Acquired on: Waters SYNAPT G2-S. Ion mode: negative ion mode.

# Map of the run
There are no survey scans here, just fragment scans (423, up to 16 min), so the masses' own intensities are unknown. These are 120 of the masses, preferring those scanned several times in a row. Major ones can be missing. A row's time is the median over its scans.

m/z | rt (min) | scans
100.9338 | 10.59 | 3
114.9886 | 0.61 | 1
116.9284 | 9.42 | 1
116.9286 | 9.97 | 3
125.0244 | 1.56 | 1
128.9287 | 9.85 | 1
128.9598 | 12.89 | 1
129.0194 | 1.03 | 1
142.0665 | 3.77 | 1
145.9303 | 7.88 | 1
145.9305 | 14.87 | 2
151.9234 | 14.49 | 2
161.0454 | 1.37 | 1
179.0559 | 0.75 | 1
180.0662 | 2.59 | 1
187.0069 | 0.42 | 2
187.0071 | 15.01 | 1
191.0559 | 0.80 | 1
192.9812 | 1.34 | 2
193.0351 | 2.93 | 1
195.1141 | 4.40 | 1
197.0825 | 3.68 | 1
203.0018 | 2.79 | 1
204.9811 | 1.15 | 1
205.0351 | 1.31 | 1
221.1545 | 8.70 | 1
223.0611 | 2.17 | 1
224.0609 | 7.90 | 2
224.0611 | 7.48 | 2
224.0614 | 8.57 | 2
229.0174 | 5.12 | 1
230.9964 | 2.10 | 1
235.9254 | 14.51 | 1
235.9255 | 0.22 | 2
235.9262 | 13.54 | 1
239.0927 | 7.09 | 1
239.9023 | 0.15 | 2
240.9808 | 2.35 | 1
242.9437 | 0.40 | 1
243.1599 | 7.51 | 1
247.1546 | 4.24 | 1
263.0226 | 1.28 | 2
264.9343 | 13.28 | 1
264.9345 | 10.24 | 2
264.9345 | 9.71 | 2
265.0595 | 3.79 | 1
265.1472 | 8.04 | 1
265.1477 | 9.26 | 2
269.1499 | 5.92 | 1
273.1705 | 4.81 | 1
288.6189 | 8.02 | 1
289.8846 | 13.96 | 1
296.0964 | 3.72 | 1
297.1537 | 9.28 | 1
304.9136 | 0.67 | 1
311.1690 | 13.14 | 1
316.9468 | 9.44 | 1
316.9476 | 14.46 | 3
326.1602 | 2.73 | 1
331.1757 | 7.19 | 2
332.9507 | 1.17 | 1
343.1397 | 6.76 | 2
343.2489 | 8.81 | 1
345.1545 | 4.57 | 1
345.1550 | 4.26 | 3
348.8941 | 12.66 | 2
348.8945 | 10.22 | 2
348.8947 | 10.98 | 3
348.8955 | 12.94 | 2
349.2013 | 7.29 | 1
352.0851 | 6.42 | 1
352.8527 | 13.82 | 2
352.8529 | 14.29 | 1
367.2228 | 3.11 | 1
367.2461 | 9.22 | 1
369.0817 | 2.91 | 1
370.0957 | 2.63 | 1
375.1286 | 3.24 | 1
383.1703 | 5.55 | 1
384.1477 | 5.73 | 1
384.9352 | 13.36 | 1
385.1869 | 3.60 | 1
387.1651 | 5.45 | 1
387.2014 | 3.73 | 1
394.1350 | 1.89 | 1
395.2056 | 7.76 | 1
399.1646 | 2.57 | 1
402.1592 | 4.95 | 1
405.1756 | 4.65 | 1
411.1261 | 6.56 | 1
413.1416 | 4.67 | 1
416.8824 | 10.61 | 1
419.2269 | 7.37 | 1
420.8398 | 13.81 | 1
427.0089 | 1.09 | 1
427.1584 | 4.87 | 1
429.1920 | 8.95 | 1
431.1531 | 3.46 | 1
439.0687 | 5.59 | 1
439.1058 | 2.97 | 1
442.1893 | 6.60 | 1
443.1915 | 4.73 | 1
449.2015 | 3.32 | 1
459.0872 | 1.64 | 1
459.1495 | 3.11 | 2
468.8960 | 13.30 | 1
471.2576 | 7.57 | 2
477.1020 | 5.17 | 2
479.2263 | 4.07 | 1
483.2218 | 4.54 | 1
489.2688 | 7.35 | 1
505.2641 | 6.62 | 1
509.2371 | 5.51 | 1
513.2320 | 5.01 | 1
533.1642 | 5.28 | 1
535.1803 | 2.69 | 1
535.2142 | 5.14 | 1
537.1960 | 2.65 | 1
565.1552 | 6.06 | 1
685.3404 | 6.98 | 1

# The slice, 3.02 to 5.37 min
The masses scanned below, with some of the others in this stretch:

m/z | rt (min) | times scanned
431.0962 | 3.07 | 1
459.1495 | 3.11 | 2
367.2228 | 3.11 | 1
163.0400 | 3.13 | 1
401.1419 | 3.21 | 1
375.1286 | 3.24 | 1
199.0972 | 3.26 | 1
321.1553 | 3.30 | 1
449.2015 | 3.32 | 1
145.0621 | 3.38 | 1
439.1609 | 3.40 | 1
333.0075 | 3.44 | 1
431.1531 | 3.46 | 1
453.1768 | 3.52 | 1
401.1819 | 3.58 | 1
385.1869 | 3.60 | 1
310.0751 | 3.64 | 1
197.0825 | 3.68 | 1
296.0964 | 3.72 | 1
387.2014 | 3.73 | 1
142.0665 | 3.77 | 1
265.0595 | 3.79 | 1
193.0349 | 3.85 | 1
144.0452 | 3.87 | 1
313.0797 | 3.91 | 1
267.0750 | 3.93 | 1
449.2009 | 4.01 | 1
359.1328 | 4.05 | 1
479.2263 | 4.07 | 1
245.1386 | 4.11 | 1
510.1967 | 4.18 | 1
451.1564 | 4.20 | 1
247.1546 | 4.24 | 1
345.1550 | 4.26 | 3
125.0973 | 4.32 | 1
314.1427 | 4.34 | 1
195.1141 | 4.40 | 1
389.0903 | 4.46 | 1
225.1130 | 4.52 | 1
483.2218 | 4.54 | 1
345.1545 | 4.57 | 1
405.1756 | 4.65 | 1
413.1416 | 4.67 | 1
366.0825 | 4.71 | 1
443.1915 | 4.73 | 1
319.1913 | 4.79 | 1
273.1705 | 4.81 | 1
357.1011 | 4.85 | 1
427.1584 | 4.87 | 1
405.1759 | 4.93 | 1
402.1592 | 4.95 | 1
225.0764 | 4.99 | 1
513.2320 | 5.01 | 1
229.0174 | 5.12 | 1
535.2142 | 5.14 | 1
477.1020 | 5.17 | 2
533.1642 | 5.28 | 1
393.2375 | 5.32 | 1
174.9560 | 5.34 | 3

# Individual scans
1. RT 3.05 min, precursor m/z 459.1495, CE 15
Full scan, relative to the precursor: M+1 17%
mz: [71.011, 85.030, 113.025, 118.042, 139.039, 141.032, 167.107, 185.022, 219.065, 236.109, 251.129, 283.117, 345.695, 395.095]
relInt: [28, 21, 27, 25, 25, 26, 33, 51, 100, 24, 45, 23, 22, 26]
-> Tentative composition C20H27O12-.

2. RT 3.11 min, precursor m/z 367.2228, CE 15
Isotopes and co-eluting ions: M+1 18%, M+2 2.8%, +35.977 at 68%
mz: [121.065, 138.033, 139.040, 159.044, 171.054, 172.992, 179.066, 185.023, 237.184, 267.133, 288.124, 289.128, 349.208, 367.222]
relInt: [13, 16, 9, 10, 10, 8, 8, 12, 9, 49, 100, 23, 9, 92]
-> No confident formula. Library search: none.

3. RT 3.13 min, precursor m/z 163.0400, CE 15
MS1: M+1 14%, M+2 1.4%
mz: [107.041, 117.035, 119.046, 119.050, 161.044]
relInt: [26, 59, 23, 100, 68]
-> The ion is C9H7O3-.
Peaks: 119.050: C8H7O- (loss of CO2) | 117.035: C8H5O- (loss of CH2O2)

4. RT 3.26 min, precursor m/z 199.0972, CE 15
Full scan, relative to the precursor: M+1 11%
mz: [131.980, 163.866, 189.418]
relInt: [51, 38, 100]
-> Tentative composition C10H15O4-. This ion alone may not settle the call. Much of the strong signal is not assigned to this ion.

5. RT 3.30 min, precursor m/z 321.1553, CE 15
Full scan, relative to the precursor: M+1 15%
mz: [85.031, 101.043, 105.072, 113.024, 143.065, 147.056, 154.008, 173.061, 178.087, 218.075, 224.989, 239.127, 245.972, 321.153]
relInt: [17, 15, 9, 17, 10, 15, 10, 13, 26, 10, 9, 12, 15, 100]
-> Tentative composition C14H25O8-. This scan alone may not settle the call.

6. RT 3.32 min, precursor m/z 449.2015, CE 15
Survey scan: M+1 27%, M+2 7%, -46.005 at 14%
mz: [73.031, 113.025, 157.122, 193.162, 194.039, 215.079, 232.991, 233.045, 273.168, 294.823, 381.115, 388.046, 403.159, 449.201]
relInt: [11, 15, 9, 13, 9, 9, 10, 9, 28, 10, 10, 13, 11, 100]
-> Neutral losses: C2H6O to 403.159, C6H8O6 to 273.168. By mass alone: 113.025 C5H5O3-, 73.031 C3H5O2-. Commonly read as 113.025 (hexuronic acid or hexose fragment), though other structures fit. No confident formula. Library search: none.

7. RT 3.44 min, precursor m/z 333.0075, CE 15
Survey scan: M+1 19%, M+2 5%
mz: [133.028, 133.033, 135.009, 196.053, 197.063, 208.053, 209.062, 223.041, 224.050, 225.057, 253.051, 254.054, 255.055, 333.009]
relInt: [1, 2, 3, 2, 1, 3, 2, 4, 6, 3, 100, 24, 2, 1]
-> C15H9O7S-; most likely C15H10O7S as [M-H]-. No structure assigned. Class: Isoflavonoids.
Peaks: 333.009: C15H9O7S- (precursor) | 253.051: C15H9O4- (loss of SO3)

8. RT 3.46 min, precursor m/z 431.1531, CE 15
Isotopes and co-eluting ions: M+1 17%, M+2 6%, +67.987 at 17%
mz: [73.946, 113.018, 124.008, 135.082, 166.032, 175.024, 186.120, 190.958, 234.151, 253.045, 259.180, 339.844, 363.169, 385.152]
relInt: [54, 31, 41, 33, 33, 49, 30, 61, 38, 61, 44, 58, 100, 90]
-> Tentative composition C17H28NaO11-. This ion alone may not settle the call. Much of the strong signal is not assigned to this ion.

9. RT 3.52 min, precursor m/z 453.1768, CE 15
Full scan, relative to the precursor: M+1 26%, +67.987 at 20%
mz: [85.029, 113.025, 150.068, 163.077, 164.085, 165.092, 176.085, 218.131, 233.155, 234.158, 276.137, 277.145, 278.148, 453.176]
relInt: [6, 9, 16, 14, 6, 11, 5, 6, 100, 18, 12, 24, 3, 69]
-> Likely alpha-CEHC glucuronide, Cc1c(C)c2c(c(C)c1OC1OC(C(=O)O)C(O)C(O)C1O)CCC(C)(CCC(=O)O)O2 or a close isomer (C22H30O10, [M-H]-).
Possible structures for C22H30O10 [M-H]- (probability): 0.28 alpha-CEHC glucuronide, Cc1c(C)c2c(c(C)c1OC1OC(C(=O)O)C(O)C(O)C1O)CCC(C)(CCC(=O)O)O2 | 0.72 other
Peaks: 453.176: C22H29O10- (precursor) | 277.145: C16H21O4- (loss of C6H8O6) | 233.155: C15H21O2- | 165.092: C10H13O2- | 163.077: C10H11O2- | 113.025: C5H5O3- | 85.029: C4H5O2-

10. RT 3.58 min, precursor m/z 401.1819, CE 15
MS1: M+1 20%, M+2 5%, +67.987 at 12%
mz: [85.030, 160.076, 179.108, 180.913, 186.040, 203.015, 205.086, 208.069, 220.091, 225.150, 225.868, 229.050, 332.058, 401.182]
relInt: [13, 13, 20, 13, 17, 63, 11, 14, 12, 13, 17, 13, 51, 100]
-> Tentative composition C19H29O9-. This scan alone may not settle the call.

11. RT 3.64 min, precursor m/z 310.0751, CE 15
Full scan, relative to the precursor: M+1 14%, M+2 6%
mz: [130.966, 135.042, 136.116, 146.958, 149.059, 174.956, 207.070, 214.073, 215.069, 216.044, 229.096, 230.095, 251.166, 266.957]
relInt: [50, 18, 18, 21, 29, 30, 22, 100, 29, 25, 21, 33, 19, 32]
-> No confident formula. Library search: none.

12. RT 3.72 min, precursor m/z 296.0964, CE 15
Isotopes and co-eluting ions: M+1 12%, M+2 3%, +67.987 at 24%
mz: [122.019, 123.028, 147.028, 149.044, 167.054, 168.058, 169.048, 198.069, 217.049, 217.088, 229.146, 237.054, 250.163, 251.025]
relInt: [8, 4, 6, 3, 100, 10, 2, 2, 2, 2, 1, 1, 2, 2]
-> C14H18NO4S-; most likely C14H19NO4S as [M-H]-. No structure assigned. Class: Carboxylic acids and derivatives.
Peaks: 167.054: C9H11OS- (loss of C5H7NO3) | 147.028: C9H7S- (loss of C5H11NO4)

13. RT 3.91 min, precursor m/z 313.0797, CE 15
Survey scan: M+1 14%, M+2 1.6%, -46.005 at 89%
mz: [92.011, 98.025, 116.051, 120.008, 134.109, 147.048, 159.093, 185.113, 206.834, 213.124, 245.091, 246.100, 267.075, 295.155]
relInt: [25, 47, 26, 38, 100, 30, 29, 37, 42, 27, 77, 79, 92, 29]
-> Neutral losses: CH2O2 to 267.075. By mass alone: 116.051 C8H6N-, 98.025 C4H4NO2-. No confident formula. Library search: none.

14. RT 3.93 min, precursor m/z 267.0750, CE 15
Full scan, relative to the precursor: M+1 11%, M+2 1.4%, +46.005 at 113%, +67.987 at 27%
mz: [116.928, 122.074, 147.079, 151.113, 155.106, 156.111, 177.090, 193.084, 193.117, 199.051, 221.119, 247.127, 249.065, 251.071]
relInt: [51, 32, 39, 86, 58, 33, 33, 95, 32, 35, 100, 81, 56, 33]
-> Tentative composition C13H12N2NaO3-. This ion alone may not settle the call. Much of the strong signal is not assigned to this ion.

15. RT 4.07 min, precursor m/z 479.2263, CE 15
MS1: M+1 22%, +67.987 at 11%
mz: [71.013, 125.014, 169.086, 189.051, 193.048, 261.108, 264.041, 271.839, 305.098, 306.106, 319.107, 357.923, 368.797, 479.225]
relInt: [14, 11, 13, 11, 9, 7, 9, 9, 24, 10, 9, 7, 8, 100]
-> By mass alone: 71.013 C3H3O2-. No confident formula. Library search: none.

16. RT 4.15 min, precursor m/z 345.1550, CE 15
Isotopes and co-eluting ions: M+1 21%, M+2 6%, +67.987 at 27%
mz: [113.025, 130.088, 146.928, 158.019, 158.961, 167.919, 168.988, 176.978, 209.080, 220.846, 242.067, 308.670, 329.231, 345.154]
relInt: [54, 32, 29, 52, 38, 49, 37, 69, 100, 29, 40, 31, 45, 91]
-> Tentative composition C16H25O8-. This scan alone may not settle the call. Much of the strong signal is not assigned to this ion.

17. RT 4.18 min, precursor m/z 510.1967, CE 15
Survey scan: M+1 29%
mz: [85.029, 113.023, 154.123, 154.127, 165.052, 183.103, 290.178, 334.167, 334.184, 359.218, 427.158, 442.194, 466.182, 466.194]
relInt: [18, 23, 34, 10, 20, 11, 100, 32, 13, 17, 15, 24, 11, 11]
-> Neutral losses: C6H8O6 to 334.167. No confident formula. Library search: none.

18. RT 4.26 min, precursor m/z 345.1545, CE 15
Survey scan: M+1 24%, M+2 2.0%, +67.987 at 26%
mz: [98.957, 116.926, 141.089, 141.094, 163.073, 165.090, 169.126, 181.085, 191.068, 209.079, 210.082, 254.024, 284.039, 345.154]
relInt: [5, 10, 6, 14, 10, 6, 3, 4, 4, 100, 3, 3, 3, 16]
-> Tentative composition C16H25O8-. This scan alone may not settle the call. Much of the strong signal is not assigned to this ion.

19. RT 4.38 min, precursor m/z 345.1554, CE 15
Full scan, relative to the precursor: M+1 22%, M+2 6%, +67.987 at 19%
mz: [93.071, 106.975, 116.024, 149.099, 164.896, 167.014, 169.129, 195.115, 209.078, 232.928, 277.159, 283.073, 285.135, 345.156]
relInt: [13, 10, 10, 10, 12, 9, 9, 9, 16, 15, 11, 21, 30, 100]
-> Tentative composition C16H25O8-. This scan alone may not settle the call.

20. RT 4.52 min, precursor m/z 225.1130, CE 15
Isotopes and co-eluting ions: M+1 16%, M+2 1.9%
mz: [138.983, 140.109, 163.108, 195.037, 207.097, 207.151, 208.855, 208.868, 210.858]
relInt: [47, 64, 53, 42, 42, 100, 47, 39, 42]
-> Tentative composition C12H17O4-. This ion alone may not settle the call. Much of the strong signal is not assigned to this ion.

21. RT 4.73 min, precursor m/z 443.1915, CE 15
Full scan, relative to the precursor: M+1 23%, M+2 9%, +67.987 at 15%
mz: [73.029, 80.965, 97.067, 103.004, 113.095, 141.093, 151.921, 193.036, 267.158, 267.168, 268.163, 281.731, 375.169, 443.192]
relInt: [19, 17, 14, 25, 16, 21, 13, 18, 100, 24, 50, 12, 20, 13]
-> Tentative composition C21H31O10-.

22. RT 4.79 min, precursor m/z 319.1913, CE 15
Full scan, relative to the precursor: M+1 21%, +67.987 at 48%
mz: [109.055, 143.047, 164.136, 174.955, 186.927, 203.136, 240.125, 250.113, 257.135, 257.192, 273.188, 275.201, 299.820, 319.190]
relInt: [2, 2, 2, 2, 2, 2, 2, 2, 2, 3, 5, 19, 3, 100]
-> The ion is C19H27O4-.
Peaks: 319.190: C19H27O4- (precursor) | 275.201: C18H27O2- (loss of CO2) | 273.188: C18H25O2- (loss of CH2O2) | 257.192: C18H25O- (loss of CH2O3)

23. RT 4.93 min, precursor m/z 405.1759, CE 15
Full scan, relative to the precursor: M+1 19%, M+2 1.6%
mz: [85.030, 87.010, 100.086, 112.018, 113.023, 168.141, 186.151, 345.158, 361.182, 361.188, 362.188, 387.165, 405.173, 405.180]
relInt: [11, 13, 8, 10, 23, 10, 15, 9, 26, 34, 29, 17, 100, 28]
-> Tentative composition C18H29O10-. This scan alone may not settle the call.

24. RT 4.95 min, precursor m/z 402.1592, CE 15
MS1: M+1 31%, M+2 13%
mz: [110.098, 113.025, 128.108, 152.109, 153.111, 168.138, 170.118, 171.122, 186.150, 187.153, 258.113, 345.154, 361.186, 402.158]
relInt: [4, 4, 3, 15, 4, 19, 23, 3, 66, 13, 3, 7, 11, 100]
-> By mass alone: 113.025 C5H5O3-, 110.098 C7H12N-. Formula candidates: C18H28NO7S- 0.36. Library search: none.

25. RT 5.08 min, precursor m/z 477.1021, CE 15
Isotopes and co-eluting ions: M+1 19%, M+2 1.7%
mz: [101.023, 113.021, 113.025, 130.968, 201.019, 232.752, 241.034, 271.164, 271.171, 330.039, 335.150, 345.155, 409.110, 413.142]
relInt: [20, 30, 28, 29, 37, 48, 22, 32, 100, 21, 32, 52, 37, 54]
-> Tentative composition C22H21O12-. This scan alone may not settle the call. Much of the strong signal is not assigned to this ion.

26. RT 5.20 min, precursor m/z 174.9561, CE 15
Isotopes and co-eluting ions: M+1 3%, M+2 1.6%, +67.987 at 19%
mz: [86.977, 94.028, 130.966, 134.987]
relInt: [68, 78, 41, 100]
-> The ion is CH5O6P2-. This scan alone may not settle the call. Much of the strong signal is not assigned to this ion.

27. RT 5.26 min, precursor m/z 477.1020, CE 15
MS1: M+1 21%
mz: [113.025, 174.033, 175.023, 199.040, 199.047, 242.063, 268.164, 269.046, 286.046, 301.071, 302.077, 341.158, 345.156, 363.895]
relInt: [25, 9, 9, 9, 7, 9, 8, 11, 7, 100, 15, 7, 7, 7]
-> Tentative composition C22H21O12-.
Possible structures for C22H22O12 [M-H]- (probability): 0.06 Hesperetin 7-O-glucuronide, COc1ccc(C2CC(=O)c3c(O)cc(OC4OC(C(=O)O)C(O)C(O)C4O)cc3O2)cc1O | 0.04 COc1c(OC2OC(C(=O)O)C(O)C(O)C2O)cc2c(c1O)C(=O)CC(c1ccccc1O)O2 | 0.03 Hesperetin 5-glucuronide, COc1ccc(C2CC(=O)c3c(cc(O)cc3OC3OC(C(=O)O)C(O)C(O)C3O)O2)cc1O | 0.87 other
Peaks: 301.071: C16H13O6- (loss of C6H8O6) | 269.046: C15H9O5- | 199.047: C5H11O8- | 199.040: C12H7O3- | 113.025: C5H5O3-

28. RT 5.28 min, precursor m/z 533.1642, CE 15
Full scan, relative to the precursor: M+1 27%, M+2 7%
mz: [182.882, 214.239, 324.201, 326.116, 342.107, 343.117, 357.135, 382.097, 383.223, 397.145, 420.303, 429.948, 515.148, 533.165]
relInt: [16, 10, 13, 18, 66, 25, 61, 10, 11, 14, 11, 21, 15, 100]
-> Tentative composition C26H29O12-.

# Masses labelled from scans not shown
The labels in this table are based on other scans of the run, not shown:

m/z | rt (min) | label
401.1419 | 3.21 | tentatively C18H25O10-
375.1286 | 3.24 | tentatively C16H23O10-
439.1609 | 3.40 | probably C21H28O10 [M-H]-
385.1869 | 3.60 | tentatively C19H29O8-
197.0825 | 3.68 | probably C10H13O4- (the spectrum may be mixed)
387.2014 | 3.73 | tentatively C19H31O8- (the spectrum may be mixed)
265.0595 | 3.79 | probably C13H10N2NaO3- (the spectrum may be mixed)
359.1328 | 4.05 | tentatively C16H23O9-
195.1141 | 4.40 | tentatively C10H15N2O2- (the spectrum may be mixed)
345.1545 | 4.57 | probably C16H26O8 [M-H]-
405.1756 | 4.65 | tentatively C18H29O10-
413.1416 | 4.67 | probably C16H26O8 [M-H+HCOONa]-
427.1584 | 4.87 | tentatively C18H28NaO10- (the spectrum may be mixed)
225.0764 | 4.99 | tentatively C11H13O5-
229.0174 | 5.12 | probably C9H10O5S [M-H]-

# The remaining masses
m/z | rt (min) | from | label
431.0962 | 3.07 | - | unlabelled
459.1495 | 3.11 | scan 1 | tentatively C20H27O12-
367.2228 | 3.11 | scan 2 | unlabelled
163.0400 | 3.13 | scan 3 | C9H7O3-
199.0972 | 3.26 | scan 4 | tentatively C10H15O4- (the spectrum may be mixed)
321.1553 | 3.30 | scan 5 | tentatively C14H25O8-
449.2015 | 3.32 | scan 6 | unlabelled
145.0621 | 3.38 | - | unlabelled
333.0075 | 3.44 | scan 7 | probably C15H10O7S [M-H]-
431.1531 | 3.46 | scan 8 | tentatively C17H28NaO11- (the spectrum may be mixed)
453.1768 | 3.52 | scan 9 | likely alpha-CEHC glucuronide or an isomer, C22H30O10 [M-H]-
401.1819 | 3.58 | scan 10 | tentatively C19H29O9-
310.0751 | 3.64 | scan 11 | unlabelled
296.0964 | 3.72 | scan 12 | probably C14H19NO4S [M-H]-
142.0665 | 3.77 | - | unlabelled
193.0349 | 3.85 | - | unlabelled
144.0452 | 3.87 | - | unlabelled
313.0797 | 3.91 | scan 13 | unlabelled
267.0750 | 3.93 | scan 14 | tentatively C13H12N2NaO3- (the spectrum may be mixed)
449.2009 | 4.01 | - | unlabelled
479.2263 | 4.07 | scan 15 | unlabelled
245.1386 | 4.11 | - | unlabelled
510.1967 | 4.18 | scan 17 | unlabelled
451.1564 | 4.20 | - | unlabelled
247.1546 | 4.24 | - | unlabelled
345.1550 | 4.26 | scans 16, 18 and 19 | tentatively C16H25O8- (the spectrum may be mixed)
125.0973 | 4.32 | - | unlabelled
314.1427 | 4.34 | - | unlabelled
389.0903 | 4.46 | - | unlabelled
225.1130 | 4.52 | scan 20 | tentatively C12H17O4- (the spectrum may be mixed)
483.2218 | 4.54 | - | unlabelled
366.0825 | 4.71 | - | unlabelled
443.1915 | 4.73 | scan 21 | tentatively C21H31O10-
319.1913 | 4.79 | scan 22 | C19H27O4-
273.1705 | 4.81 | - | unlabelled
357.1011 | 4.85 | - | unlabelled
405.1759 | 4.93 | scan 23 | tentatively C18H29O10-
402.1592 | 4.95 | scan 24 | unlabelled
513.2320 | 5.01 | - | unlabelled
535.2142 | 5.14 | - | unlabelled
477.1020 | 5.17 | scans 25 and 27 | tentatively C22H21O12- (the spectrum may be mixed)
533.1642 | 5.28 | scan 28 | tentatively C26H29O12-
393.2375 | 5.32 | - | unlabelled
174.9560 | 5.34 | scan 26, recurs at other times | probably CH5O6P2- (the spectrum may be mixed) (perhaps background, or a peak's tail)